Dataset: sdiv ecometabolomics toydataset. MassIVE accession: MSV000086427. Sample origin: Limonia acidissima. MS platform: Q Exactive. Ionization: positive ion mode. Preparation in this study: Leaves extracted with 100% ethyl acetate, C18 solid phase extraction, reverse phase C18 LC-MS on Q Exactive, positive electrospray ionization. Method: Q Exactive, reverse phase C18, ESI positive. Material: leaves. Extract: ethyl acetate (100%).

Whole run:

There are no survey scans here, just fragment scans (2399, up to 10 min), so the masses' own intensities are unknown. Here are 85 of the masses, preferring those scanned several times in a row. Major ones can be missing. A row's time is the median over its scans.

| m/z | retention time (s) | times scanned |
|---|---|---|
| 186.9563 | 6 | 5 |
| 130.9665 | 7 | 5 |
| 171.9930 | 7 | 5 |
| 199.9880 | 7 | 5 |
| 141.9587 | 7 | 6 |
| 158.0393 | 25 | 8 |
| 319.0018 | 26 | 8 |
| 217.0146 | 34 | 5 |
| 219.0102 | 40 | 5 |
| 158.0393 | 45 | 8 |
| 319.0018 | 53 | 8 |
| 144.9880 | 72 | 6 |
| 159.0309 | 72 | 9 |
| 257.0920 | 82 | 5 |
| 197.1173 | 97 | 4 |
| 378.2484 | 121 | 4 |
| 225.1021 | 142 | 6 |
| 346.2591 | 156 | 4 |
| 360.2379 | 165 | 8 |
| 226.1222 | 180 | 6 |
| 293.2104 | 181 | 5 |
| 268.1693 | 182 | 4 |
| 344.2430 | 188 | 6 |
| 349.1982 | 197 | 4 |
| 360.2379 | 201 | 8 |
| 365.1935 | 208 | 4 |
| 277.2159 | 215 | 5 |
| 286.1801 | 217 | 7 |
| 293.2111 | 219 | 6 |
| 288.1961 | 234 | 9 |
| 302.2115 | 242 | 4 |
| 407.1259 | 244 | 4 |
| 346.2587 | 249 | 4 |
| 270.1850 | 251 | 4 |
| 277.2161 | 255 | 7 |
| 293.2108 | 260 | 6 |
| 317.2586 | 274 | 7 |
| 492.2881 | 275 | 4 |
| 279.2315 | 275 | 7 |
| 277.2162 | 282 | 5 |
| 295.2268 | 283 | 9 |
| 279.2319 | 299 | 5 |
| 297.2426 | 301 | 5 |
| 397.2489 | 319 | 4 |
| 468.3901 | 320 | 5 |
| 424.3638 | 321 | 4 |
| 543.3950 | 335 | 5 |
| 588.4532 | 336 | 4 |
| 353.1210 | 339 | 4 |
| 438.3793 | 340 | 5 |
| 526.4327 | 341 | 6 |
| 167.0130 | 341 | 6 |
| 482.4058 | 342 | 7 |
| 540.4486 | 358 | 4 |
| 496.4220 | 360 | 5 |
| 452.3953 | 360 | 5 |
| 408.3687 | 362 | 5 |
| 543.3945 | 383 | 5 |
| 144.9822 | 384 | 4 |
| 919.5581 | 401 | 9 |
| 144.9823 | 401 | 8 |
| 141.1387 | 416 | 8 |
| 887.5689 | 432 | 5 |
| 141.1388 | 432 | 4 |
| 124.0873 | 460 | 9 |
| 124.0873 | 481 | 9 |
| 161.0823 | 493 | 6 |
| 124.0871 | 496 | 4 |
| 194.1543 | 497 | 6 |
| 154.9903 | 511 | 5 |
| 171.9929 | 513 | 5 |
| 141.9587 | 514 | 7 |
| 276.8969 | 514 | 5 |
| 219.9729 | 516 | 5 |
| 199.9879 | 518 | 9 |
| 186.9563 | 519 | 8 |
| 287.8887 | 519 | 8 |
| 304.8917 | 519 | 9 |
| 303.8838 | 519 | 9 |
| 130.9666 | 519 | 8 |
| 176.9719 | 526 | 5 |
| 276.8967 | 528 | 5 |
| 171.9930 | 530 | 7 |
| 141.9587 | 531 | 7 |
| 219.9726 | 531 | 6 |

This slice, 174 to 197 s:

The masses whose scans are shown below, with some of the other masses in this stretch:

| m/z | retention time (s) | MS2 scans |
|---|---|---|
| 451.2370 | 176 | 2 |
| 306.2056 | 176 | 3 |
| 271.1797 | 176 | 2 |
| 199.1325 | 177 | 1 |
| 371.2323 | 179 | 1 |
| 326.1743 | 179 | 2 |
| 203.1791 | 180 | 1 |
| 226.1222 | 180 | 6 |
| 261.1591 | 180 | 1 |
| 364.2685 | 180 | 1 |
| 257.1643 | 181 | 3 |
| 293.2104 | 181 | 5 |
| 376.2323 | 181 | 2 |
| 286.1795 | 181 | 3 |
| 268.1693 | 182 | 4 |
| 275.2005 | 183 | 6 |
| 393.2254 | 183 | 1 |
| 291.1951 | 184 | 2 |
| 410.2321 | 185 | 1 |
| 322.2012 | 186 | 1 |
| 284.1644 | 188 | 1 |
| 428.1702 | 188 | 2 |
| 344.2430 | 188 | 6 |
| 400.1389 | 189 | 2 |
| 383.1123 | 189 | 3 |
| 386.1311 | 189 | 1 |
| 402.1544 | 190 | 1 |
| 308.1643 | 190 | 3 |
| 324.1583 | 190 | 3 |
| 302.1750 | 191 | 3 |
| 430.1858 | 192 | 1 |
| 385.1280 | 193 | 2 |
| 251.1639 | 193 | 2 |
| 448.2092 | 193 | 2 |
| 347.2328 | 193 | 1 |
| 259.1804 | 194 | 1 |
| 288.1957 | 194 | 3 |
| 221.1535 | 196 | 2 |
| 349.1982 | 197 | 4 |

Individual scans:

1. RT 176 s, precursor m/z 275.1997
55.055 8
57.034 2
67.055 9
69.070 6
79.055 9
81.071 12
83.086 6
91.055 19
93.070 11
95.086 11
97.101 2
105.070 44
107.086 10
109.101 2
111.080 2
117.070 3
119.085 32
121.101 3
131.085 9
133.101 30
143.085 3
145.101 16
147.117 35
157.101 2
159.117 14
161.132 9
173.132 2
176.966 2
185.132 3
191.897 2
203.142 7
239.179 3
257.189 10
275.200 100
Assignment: Composition C18H27O2+; not identified further.
Annotated peaks:
- 275.200 C18H27O2+ (precursor)
- 239.179 C18H23+ loss of 2 H2O
- 203.142 C14H19O+ loss of C4H8O
- 185.132 C14H17+ loss of C4H10O2
- 173.132 C13H17+ loss of C5H10O2
- 161.132 C12H17+ loss of C6H10O2
- 159.117 C12H15+ loss of C6H12O2
- 147.117 C11H15+ loss of C7H12O2
- 145.101 C11H13+ loss of C7H14O2
- 143.085 C11H11+ loss of C7H16O2
- 133.101 C10H13+ loss of C8H14O2
- 131.085 C10H11+ loss of C8H16O2
- 121.101 C9H13+ loss of C9H14O2
- 119.085 C9H11+ loss of C9H16O2
- 117.070 C9H9+ loss of C9H18O2
- 111.080 C7H11O+ loss of C11H16O
- 109.101 C8H13+ loss of C10H14O2
- 107.086 C8H11+ loss of C10H16O2
- 105.070 C8H9+ loss of C10H18O2
- 97.101 C7H13+ loss of C11H14O2
- 95.086 C7H11+ loss of C11H16O2
- 93.070 C7H9+ loss of C11H18O2
- 91.055 C7H7+ loss of C11H20O2
- 83.086 C6H11+ loss of C12H16O2
- 81.071 C6H9+ loss of C12H18O2
- 79.055 C6H7+ loss of C12H20O2
- 69.070 C5H9+
- 67.055 C5H7+
- 55.055 C4H7+

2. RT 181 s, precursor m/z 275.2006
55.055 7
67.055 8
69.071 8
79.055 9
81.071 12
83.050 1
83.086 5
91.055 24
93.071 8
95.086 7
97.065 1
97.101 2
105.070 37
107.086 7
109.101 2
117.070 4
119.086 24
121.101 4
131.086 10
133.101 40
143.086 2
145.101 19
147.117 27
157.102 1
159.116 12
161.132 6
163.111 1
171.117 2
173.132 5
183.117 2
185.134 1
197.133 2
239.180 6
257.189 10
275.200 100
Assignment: Composition C18H27O2+; not identified further.
Annotated peaks:
- 275.200 C18H27O2+ (precursor)
- 257.189 C18H25O+ loss of H2O
- 239.180 C18H23+ loss of 2 H2O
- 197.133 C15H17+
- 173.132 C13H17+ loss of C5H10O2
- 171.117 C13H15+ loss of C5H12O2
- 161.132 C12H17+ loss of C6H10O2
- 159.116 C12H15+ loss of C6H12O2
- 147.117 C11H15+ loss of C7H12O2
- 145.101 C11H13+ loss of C7H14O2
- 143.086 C11H11+ loss of C7H16O2
- 133.101 C10H13+ loss of C8H14O2
- 131.086 C10H11+ loss of C8H16O2
- 121.101 C9H13+ loss of C9H14O2
- 119.086 C9H11+ loss of C9H16O2
- 117.070 C9H9+ loss of C9H18O2
- 109.101 C8H13+ loss of C10H14O2
- 107.086 C8H11+ loss of C10H16O2
- 105.070 C8H9+ loss of C10H18O2
- 97.101 C7H13+ loss of C11H14O2
- 95.086 C7H11+ loss of C11H16O2
- 93.071 C7H9+ loss of C11H18O2
- 91.055 C7H7+ loss of C11H20O2
- 83.086 C6H11+ loss of C12H16O2
- 81.071 C6H9+ loss of C12H18O2
- 79.055 C6H7+ loss of C12H20O2
- 69.071 C5H9+
- 67.055 C5H7+
- 55.055 C4H7+

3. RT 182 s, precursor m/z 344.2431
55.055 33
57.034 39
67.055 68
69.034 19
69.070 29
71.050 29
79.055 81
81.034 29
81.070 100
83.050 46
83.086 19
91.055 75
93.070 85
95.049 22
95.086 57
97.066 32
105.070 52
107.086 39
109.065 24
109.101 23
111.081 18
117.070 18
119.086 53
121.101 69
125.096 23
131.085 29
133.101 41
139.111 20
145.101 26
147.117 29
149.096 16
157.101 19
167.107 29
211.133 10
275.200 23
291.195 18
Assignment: C18H34NO5+; most likely C18H30O5 as [M+NH4]+. No structure assigned.
Annotated peaks:
- 291.195 C18H27O3+ loss of 2 H2O + NH3
- 211.133 C12H19O3+ loss of C6H15NO2
- 167.107 C10H15O2+ loss of C8H19NO3
- 157.101 C12H13+
- 149.096 C10H13O+
- 147.117 C11H15+
- 145.101 C11H13+
- 139.111 C9H15O+
- 133.101 C10H13+
- 131.085 C10H11+
- 125.096 C8H13O+
- 121.101 C9H13+
- 119.086 C9H11+
- 117.070 C9H9+
- 111.081 C7H11O+
- 109.101 C8H13+
- 109.065 C7H9O+
- 107.086 C8H11+
- 105.070 C8H9+
- 97.066 C6H9O+
- 95.086 C7H11+
- 95.049 C6H7O+
- 93.070 C7H9+
- 91.055 C7H7+
- 83.086 C6H11+
- 83.050 C5H7O+
- 81.070 C6H9+
- 81.034 C5H5O+
- 79.055 C6H7+
- 71.050 C4H7O+
- 69.070 C5H9+
- 69.034 C4H5O+
- 67.055 C5H7+
- 57.034 C3H5O+
- 55.055 C4H7+

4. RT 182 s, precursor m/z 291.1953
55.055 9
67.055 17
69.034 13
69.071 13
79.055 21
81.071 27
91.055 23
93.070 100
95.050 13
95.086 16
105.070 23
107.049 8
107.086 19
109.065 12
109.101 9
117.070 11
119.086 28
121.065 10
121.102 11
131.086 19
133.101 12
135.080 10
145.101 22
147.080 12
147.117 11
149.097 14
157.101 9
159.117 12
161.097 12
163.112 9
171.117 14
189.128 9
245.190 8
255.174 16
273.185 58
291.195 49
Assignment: Composition C18H27O3+; not identified further.
Annotated peaks:
- 291.195 C18H27O3+ (precursor)
- 273.185 C18H25O2+ loss of H2O
- 255.174 C18H23O+ loss of 2 H2O
- 245.190 C17H25O+ loss of CH2O2
- 189.128 C13H17O+ loss of C5H10O2
- 171.117 C13H15+ loss of C5H12O3
- 163.112 C11H15O+ loss of C7H12O2
- 161.097 C11H13O+ loss of C7H14O2
- 159.117 C12H15+ loss of C6H12O3
- 157.101 C12H13+ loss of C6H14O3
- 149.097 C10H13O+ loss of C8H14O2
- 147.117 C11H15+ loss of C7H12O3
- 147.080 C10H11O+ loss of C8H16O2
- 145.101 C11H13+ loss of C7H14O3
- 135.080 C9H11O+ loss of C9H16O2
- 133.101 C10H13+ loss of C8H14O3
- 131.086 C10H11+ loss of C8H16O3
- 121.102 C9H13+ loss of C9H14O3
- 121.065 C8H9O+ loss of C10H18O2
- 119.086 C9H11+ loss of C9H16O3
- 117.070 C9H9+ loss of C9H18O3
- 109.101 C8H13+ loss of C10H14O3
- 109.065 C7H9O+ loss of C11H18O2
- 107.086 C8H11+ loss of C10H16O3
- 107.049 C7H7O+ loss of C11H20O2
- 105.070 C8H9+ loss of C10H18O3
- 95.086 C7H11+ loss of C11H16O3
- 95.050 C6H7O+ loss of C12H20O2
- 93.070 C7H9+ loss of C11H18O3
- 91.055 C7H7+
- 81.071 C6H9+
- 79.055 C6H7+
- 69.071 C5H9+
- 69.034 C4H5O+
- 67.055 C5H7+
- 55.055 C4H7+

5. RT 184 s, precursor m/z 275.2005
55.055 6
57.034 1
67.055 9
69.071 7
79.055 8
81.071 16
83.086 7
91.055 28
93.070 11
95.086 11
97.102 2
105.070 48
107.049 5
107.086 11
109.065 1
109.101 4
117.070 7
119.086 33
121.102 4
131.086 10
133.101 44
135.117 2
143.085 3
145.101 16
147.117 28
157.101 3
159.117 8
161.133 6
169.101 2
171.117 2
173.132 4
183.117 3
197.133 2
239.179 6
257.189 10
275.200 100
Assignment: Composition C18H27O2+; not identified further. Likely class: Fatty Acyls.
Annotated peaks:
- 275.200 C18H27O2+ (precursor)
- 257.189 C18H25O+ loss of H2O
- 239.179 C18H23+ loss of 2 H2O
- 173.132 C13H17+ loss of C5H10O2
- 161.133 C12H17+ loss of C6H10O2
- 159.117 C12H15+ loss of C6H12O2
- 157.101 C12H13+ loss of C6H14O2
- 147.117 C11H15+ loss of C7H12O2
- 145.101 C11H13+ loss of C7H14O2
- 143.085 C11H11+ loss of C7H16O2
- 133.101 C10H13+ loss of C8H14O2
- 131.086 C10H11+ loss of C8H16O2
- 121.102 C9H13+ loss of C9H14O2
- 119.086 C9H11+ loss of C9H16O2
- 117.070 C9H9+ loss of C9H18O2
- 109.101 C8H13+ loss of C10H14O2
- 107.086 C8H11+ loss of C10H16O2
- 107.049 C7H7O+ loss of C11H20O
- 105.070 C8H9+ loss of C10H18O2
- 95.086 C7H11+ loss of C11H16O2
- 93.070 C7H9+ loss of C11H18O2
- 91.055 C7H7+ loss of C11H20O2
- 83.086 C6H11+ loss of C12H16O2
- 81.071 C6H9+ loss of C12H18O2
- 79.055 C6H7+ loss of C12H20O2
- 69.071 C5H9+
- 67.055 C5H7+
- 55.055 C4H7+

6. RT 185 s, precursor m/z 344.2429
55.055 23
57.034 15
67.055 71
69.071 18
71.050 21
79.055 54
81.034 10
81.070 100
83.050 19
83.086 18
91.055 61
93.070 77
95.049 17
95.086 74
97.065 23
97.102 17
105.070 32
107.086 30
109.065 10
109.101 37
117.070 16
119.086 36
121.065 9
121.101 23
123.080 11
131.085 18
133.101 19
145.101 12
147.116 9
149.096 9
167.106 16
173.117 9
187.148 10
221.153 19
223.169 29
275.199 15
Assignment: C18H34NO5+; most likely C18H30O5 as [M+NH4]+. No structure assigned.
Annotated peaks:
- 223.169 C14H23O2+ loss of C4H11NO3
- 187.148 C14H19+
- 173.117 C9H17O3+ loss of C9H17NO2
- 167.106 C10H15O2+ loss of C8H19NO3
- 149.096 C10H13O+
- 147.116 C11H15+
- 145.101 C11H13+
- 133.101 C10H13+
- 131.085 C10H11+
- 123.080 C8H11O+
- 121.101 C9H13+
- 121.065 C8H9O+
- 119.086 C9H11+
- 117.070 C9H9+
- 109.101 C8H13+
- 109.065 C7H9O+
- 107.086 C8H11+
- 105.070 C8H9+
- 97.102 C7H13+
- 97.065 C6H9O+
- 95.086 C7H11+
- 95.049 C6H7O+
- 93.070 C7H9+
- 91.055 C7H7+
- 83.086 C6H11+
- 83.050 C5H7O+
- 81.070 C6H9+
- 81.034 C5H5O+
- 79.055 C6H7+
- 71.050 C4H7O+
- 69.071 C5H9+
- 67.055 C5H7+
- 57.034 C3H5O+
- 55.055 C4H7+

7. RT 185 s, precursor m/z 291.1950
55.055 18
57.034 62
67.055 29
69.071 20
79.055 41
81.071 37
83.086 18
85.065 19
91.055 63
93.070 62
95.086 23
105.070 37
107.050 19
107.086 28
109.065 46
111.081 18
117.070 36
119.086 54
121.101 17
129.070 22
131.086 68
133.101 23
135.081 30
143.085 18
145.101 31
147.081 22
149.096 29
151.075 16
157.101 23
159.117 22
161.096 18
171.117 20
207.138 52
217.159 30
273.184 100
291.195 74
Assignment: Composition C18H27O3+; not identified further.
Annotated peaks:
- 291.195 C18H27O3+ (precursor)
- 273.184 C18H25O2+ loss of H2O
- 217.159 C15H21O+ loss of C3H6O2
- 207.138 C13H19O2+ loss of C5H8O
- 171.117 C13H15+ loss of C5H12O3
- 161.096 C11H13O+ loss of C7H14O2
- 159.117 C12H15+ loss of C6H12O3
- 157.101 C12H13+ loss of C6H14O3
- 151.075 C9H11O2+ loss of C9H16O
- 149.096 C10H13O+ loss of C8H14O2
- 147.081 C10H11O+ loss of C8H16O2
- 145.101 C11H13+ loss of C7H14O3
- 143.085 C11H11+ loss of C7H16O3
- 135.081 C9H11O+ loss of C9H16O2
- 133.101 C10H13+ loss of C8H14O3
- 131.086 C10H11+ loss of C8H16O3
- 129.070 C10H9+ loss of C8H18O3
- 121.101 C9H13+ loss of C9H14O3
- 119.086 C9H11+ loss of C9H16O3
- 117.070 C9H9+ loss of C9H18O3
- 111.081 C7H11O+ loss of C11H16O2
- 109.065 C7H9O+ loss of C11H18O2
- 107.086 C8H11+ loss of C10H16O3
- 107.050 C7H7O+ loss of C11H20O2
- 105.070 C8H9+ loss of C10H18O3
- 95.086 C7H11+ loss of C11H16O3
- 93.070 C7H9+ loss of C11H18O3
- 91.055 C7H7+
- 85.065 C5H9O+
- 83.086 C6H11+
- 81.071 C6H9+
- 79.055 C6H7+
- 69.071 C5H9+
- 67.055 C5H7+
- 57.034 C3H5O+
- 55.055 C4H7+

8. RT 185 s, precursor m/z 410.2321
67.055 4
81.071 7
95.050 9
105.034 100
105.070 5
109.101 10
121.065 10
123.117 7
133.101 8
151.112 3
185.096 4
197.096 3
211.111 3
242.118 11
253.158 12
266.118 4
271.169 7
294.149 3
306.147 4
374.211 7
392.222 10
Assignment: C25H32NO4+; most likely C25H31NO4 as [M+H]+. No structure assigned.
Annotated peaks:
- 392.222 C25H30NO3+ loss of H2O
- 374.211 C25H28NO2+ loss of 2 H2O
- 271.169 C18H23O2+ loss of C7H9NO2
- 253.158 C18H21O+ loss of C7H11NO3
- 242.118 C15H16NO2+ loss of C10H16O2
- 185.096 C13H13O+
- 133.101 C10H13+
- 123.117 C9H15+
- 121.065 C8H9O+
- 109.101 C8H13+
- 105.070 C8H9+
- 105.034 C7H5O+
- 95.050 C6H7O+
- 81.071 C6H9+
Ranked candidates for C25H31NO4 [M+H]+:
- Acidissiminol epoxide, CC(=CCOc1ccc(CCNC(=O)c2ccccc2)cc1)C(O)CC1OC1(C)C (0.44)
- CC(=CCOc1ccc(CCNC(=O)c2ccccc2)cc1)C1CC(O)C(C)(C)O1 (0.07)
- not listed (0.49)

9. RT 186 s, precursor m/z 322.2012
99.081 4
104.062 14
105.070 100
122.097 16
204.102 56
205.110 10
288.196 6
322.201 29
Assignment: C18H28NO4+; most likely C18H27NO4 as [M+H]+. No structure assigned.
Annotated peaks:
- 322.201 C18H28NO4+ (precursor)
- 204.102 C12H14NO2+ loss of C6H14O2
- 122.097 C8H12N+
- 105.070 C8H9+
- 104.062 C8H8+•
- 99.081 C6H11O+

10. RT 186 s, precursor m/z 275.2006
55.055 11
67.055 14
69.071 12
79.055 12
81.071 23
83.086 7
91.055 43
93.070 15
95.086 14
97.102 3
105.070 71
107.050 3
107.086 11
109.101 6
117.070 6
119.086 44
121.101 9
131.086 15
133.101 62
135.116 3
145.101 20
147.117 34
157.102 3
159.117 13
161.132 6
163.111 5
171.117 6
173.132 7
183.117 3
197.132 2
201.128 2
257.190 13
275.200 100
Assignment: Composition C18H27O2+; not identified further.
Annotated peaks:
- 275.200 C18H27O2+ (precursor)
- 257.190 C18H25O+ loss of H2O
- 173.132 C13H17+ loss of C5H10O2
- 171.117 C13H15+ loss of C5H12O2
- 163.111 C11H15O+ loss of C7H12O
- 161.132 C12H17+ loss of C6H10O2
- 159.117 C12H15+ loss of C6H12O2
- 147.117 C11H15+ loss of C7H12O2
- 145.101 C11H13+ loss of C7H14O2
- 135.116 C10H15+ loss of C8H12O2
- 133.101 C10H13+ loss of C8H14O2
- 131.086 C10H11+ loss of C8H16O2
- 121.101 C9H13+ loss of C9H14O2
- 119.086 C9H11+ loss of C9H16O2
- 117.070 C9H9+ loss of C9H18O2
- 109.101 C8H13+ loss of C10H14O2
- 107.086 C8H11+ loss of C10H16O2
- 107.050 C7H7O+ loss of C11H20O
- 105.070 C8H9+ loss of C10H18O2
- 95.086 C7H11+ loss of C11H16O2
- 93.070 C7H9+ loss of C11H18O2
- 91.055 C7H7+ loss of C11H20O2
- 83.086 C6H11+ loss of C12H16O2
- 81.071 C6H9+ loss of C12H18O2
- 79.055 C6H7+ loss of C12H20O2
- 69.071 C5H9+
- 67.055 C5H7+
- 55.055 C4H7+

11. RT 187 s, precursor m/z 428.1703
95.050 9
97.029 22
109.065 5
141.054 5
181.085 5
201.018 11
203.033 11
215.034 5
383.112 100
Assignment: Composition C23H26NO7+; not identified further. Likely class: Coumarins and derivatives.
Annotated peaks:
- 383.112 C21H19O7+ loss of C2H7N
- 215.034 C12H7O4+
- 203.033 C11H7O4+
- 141.054 C7H9O3+
- 109.065 C7H9O+
- 97.029 C5H5O2+
- 95.050 C6H7O+

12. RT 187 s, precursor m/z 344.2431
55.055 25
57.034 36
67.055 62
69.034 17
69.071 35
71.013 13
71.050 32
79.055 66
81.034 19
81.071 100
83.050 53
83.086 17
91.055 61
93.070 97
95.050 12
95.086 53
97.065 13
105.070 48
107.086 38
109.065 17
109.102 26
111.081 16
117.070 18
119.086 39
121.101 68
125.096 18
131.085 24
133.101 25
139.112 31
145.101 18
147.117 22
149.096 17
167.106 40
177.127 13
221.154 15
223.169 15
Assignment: C18H34NO5+; most likely C18H30O5 as [M+NH4]+. No structure assigned.
Annotated peaks:
- 223.169 C14H23O2+ loss of C4H11NO3
- 177.127 C12H17O+
- 167.106 C10H15O2+ loss of C8H19NO3
- 149.096 C10H13O+
- 147.117 C11H15+
- 145.101 C11H13+
- 139.112 C9H15O+
- 133.101 C10H13+
- 131.085 C10H11+
- 125.096 C8H13O+
- 121.101 C9H13+
- 119.086 C9H11+
- 117.070 C9H9+
- 111.081 C7H11O+
- 109.102 C8H13+
- 109.065 C7H9O+
- 107.086 C8H11+
- 105.070 C8H9+
- 97.065 C6H9O+
- 95.086 C7H11+
- 95.050 C6H7O+
- 93.070 C7H9+
- 91.055 C7H7+
- 83.086 C6H11+
- 83.050 C5H7O+
- 81.071 C6H9+
- 81.034 C5H5O+
- 79.055 C6H7+
- 71.050 C4H7O+
- 71.013 C3H3O2+
- 69.071 C5H9+
- 69.034 C4H5O+
- 67.055 C5H7+
- 57.034 C3H5O+
- 55.055 C4H7+

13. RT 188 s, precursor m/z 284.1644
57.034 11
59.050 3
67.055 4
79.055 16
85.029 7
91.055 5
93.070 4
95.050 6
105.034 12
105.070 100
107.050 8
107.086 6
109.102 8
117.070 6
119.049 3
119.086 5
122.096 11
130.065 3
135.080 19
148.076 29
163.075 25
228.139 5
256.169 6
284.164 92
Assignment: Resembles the [M+H]+ spectrum of FA 10:3 amide of phenethylamine (m/z 270.1852); the precursor differs by +O -H2. Likely C18H21NO2, observed as [M+H]+. The scaffold is a hypothesis.
Annotated peaks:
- 284.164 C18H22NO2+ (precursor)
- 163.075 C10H11O2+ loss of C8H11N
- 148.076 C9H10NO+ loss of C9H12O
- 135.080 C9H11O+ loss of C9H11NO
- 130.065 C9H8N+ loss of C9H14O2
- 122.096 C8H12N+ loss of C10H10O2
- 119.049 C8H7O+ loss of C10H15NO
- 107.086 C8H11+ loss of C10H11NO2
- 107.050 C7H7O+ loss of C11H15NO
- 105.070 C8H9+ loss of C10H13NO2
- 105.034 C7H5O+ loss of C11H17NO
- 95.050 C6H7O+ loss of C12H15NO
- 93.070 C7H9+ loss of C11H13NO2
- 91.055 C7H7+ loss of C11H15NO2
- 85.029 C4H5O2+ loss of C14H17N
- 79.055 C6H7+
- 67.055 C5H7+

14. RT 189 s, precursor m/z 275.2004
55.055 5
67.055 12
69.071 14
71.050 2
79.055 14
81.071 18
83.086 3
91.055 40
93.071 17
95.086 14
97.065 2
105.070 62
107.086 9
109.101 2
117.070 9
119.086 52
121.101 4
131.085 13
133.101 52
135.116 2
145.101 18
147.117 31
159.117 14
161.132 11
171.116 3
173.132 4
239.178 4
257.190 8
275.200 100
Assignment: Composition C18H27O2+; not identified further.
Annotated peaks:
- 275.200 C18H27O2+ (precursor)
- 257.190 C18H25O+ loss of H2O
- 173.132 C13H17+ loss of C5H10O2
- 171.116 C13H15+ loss of C5H12O2
- 161.132 C12H17+ loss of C6H10O2
- 159.117 C12H15+ loss of C6H12O2
- 147.117 C11H15+ loss of C7H12O2
- 145.101 C11H13+ loss of C7H14O2
- 133.101 C10H13+ loss of C8H14O2
- 131.085 C10H11+ loss of C8H16O2
- 121.101 C9H13+ loss of C9H14O2
- 119.086 C9H11+ loss of C9H16O2
- 117.070 C9H9+ loss of C9H18O2
- 107.086 C8H11+ loss of C10H16O2
- 105.070 C8H9+ loss of C10H18O2
- 95.086 C7H11+ loss of C11H16O2
- 93.071 C7H9+ loss of C11H18O2
- 91.055 C7H7+ loss of C11H20O2
- 83.086 C6H11+ loss of C12H16O2
- 81.071 C6H9+ loss of C12H18O2
- 79.055 C6H7+ loss of C12H20O2
- 69.071 C5H9+
- 67.055 C5H7+
- 55.055 C4H7+

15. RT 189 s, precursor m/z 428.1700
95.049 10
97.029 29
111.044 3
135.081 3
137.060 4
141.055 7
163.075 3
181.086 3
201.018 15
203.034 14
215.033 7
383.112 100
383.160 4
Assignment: Composition C23H26NO7+; not identified further. Likely class: Coumarins and derivatives.
Annotated peaks:
- 383.112 C21H19O7+ loss of C2H7N
- 215.033 C12H7O4+
- 203.034 C11H7O4+
- 141.055 C7H9O3+
- 137.060 C8H9O2+
- 97.029 C5H5O2+
- 95.049 C6H7O+

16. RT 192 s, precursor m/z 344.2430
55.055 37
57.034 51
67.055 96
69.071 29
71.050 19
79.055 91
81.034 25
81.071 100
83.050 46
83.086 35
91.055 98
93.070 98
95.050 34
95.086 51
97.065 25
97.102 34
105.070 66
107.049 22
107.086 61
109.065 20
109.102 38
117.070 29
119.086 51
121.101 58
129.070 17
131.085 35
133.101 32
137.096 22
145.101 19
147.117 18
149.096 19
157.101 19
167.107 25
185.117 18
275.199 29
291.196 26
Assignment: C18H34NO5+; most likely C18H30O5 as [M+NH4]+. No structure assigned.
Annotated peaks:
- 291.196 C18H27O3+ loss of 2 H2O + NH3
- 185.117 C10H17O3+ loss of C8H17NO2
- 167.107 C10H15O2+ loss of C8H19NO3
- 157.101 C12H13+
- 149.096 C10H13O+
- 147.117 C11H15+
- 145.101 C11H13+
- 137.096 C9H13O+
- 133.101 C10H13+
- 131.085 C10H11+
- 129.070 C10H9+
- 121.101 C9H13+
- 119.086 C9H11+
- 117.070 C9H9+
- 109.102 C8H13+
- 109.065 C7H9O+
- 107.086 C8H11+
- 107.049 C7H7O+
- 105.070 C8H9+
- 97.102 C7H13+
- 97.065 C6H9O+
- 95.086 C7H11+
- 95.050 C6H7O+
- 93.070 C7H9+
- 91.055 C7H7+
- 83.086 C6H11+
- 83.050 C5H7O+
- 81.071 C6H9+
- 81.034 C5H5O+
- 79.055 C6H7+
- 71.050 C4H7O+
- 69.071 C5H9+
- 67.055 C5H7+
- 57.034 C3H5O+
- 55.055 C4H7+

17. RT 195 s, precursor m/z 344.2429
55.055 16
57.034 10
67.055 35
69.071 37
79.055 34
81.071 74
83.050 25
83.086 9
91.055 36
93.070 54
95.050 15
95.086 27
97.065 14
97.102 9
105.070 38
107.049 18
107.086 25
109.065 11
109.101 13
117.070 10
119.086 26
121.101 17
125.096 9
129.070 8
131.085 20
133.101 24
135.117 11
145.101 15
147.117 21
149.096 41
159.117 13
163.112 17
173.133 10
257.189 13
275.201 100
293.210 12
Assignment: Composition C18H34NO5+; not identified further.
Annotated peaks:
- 173.133 C13H17+
- 163.112 C11H15O+
- 159.117 C12H15+
- 149.096 C10H13O+
- 147.117 C11H15+
- 145.101 C11H13+
- 135.117 C10H15+
- 133.101 C10H13+
- 131.085 C10H11+
- 129.070 C10H9+
- 125.096 C8H13O+
- 121.101 C9H13+
- 119.086 C9H11+
- 117.070 C9H9+
- 109.101 C8H13+
- 109.065 C7H9O+
- 107.086 C8H11+
- 107.049 C7H7O+
- 105.070 C8H9+
- 97.102 C7H13+
- 97.065 C6H9O+
- 95.086 C7H11+
- 95.050 C6H7O+
- 93.070 C7H9+
- 91.055 C7H7+
- 83.086 C6H11+
- 83.050 C5H7O+
- 81.071 C6H9+
- 79.055 C6H7+
- 69.071 C5H9+
- 67.055 C5H7+
- 57.034 C3H5O+
- 55.055 C4H7+

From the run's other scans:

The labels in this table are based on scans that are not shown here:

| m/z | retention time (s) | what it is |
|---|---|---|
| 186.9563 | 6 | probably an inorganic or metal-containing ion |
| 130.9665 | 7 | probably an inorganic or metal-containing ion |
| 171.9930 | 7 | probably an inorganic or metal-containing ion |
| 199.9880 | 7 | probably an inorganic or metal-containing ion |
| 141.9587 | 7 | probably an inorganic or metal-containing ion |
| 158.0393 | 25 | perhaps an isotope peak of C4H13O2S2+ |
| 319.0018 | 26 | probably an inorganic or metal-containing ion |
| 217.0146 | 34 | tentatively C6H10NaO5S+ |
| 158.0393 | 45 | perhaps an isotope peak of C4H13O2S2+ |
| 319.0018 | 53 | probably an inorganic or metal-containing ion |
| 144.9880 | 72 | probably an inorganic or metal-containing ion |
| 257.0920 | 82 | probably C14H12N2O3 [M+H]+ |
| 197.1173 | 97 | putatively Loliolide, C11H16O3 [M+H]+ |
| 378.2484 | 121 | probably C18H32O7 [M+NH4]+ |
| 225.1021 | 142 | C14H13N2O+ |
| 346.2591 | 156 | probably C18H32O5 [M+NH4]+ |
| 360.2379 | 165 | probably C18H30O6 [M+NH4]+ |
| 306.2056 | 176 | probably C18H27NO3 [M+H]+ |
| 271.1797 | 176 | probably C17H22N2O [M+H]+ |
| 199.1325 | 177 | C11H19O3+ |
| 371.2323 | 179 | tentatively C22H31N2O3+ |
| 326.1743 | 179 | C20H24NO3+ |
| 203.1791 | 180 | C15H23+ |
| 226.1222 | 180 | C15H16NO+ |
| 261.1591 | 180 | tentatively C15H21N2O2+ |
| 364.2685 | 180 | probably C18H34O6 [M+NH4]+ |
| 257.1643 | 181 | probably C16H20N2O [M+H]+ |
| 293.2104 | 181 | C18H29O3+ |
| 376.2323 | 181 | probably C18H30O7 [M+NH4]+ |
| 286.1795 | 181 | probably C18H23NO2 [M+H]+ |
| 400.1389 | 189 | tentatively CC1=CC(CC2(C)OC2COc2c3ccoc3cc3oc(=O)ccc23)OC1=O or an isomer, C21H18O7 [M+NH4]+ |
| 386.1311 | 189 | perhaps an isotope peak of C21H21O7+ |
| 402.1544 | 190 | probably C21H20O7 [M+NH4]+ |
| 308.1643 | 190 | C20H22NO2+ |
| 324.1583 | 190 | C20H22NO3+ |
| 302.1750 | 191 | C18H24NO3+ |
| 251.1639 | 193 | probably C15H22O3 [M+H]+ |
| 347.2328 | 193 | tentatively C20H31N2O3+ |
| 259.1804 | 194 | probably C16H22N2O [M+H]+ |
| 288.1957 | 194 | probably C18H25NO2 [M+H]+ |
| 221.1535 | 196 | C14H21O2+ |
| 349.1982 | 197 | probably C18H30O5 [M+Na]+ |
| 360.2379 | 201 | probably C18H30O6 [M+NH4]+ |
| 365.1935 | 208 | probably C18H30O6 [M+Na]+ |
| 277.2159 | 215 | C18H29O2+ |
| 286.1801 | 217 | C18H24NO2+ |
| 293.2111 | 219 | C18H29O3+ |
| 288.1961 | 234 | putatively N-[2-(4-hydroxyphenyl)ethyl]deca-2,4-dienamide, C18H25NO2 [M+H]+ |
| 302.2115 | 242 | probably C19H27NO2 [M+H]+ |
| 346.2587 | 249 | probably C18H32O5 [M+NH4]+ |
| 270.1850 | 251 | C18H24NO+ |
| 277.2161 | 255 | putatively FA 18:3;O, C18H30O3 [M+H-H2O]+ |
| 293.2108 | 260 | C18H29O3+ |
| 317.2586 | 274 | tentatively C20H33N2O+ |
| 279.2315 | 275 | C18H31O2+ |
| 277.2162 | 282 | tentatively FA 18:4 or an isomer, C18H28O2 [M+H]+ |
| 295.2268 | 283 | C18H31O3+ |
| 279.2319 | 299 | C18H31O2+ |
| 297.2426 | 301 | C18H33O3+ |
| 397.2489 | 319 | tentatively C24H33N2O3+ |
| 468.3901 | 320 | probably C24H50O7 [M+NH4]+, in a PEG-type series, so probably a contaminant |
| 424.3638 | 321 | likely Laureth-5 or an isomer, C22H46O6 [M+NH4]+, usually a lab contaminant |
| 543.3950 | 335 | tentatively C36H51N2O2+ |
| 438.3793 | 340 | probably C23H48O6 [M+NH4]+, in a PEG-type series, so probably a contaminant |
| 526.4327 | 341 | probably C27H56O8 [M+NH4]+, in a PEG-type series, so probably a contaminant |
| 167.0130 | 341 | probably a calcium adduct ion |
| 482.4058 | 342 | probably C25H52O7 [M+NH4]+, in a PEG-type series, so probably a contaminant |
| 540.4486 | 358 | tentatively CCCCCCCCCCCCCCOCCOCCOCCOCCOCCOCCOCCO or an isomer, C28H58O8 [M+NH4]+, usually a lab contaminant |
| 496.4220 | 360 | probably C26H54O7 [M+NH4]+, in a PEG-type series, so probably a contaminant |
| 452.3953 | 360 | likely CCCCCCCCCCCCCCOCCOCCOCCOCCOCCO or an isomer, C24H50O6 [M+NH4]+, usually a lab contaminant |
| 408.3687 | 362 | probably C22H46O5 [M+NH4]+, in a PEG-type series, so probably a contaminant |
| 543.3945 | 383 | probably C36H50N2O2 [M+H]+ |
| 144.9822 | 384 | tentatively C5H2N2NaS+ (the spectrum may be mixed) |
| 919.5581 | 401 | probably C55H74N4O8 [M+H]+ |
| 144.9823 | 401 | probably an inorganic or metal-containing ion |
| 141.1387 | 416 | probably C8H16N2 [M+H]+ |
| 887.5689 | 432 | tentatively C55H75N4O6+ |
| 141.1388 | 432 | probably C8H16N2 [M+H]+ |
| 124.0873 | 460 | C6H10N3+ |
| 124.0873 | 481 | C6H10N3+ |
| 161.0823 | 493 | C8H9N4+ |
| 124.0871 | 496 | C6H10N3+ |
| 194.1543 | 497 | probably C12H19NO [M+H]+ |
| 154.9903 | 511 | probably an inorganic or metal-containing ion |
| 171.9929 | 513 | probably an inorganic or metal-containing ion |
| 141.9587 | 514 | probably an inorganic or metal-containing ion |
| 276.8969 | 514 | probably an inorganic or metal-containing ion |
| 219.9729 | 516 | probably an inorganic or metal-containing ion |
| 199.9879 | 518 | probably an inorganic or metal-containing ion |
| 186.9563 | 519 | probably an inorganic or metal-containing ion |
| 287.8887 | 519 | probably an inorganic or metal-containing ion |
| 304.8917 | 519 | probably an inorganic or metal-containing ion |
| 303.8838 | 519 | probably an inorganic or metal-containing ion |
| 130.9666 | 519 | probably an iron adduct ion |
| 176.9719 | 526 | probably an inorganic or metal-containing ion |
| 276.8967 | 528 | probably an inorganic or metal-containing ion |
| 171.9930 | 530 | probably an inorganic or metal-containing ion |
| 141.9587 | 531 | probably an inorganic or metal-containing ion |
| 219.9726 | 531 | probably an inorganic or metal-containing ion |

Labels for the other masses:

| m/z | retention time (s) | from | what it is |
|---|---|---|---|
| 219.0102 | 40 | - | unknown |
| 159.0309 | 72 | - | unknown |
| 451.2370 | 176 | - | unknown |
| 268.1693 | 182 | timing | probably [M+H-H2O]+ of the molecule that gives 286.1795 (C18H23NO2) |
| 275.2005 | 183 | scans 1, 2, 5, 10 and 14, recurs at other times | C18H27O2+ (perhaps background, or a peak's tail) |
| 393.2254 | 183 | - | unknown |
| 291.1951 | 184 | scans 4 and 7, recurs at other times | C18H27O3+ (perhaps background, or a peak's tail) |
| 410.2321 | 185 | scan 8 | probably C25H31NO4 [M+H]+ |
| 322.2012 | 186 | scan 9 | probably C18H27NO4 [M+H]+ |
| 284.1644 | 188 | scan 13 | probably C18H21NO2 [M+H]+ |
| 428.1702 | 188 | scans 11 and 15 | C23H26NO7+ |
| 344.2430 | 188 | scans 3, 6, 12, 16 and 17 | probably C18H30O5 [M+NH4]+ |
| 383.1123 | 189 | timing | probably [M+H]+ of the molecule that gives 400.1389 (C21H18O7) |
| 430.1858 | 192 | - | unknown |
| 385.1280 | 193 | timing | probably [M+H]+ of the molecule that gives 402.1544 (C21H20O7) |
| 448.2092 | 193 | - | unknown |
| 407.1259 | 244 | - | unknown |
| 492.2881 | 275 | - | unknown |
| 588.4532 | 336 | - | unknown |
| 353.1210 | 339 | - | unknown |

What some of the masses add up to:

- At 181 s, 2 masses probably come from one molecule, C18H23NO2: 286.1795 [M+H]+ and 268.1693 [M+H-H2O]+.
- At 189 s, 2 masses probably come from one molecule, tentatively CC1=CC(CC2(C)OC2COc2c3ccoc3cc3oc(=O)ccc23)OC1=O or an isomer (C21H18O7): 400.1389 [M+NH4]+ and 383.1123 [M+H]+.
- At 190 s, 2 masses probably come from one molecule, C21H20O7: 402.1544 [M+NH4]+ and 385.1280 [M+H]+.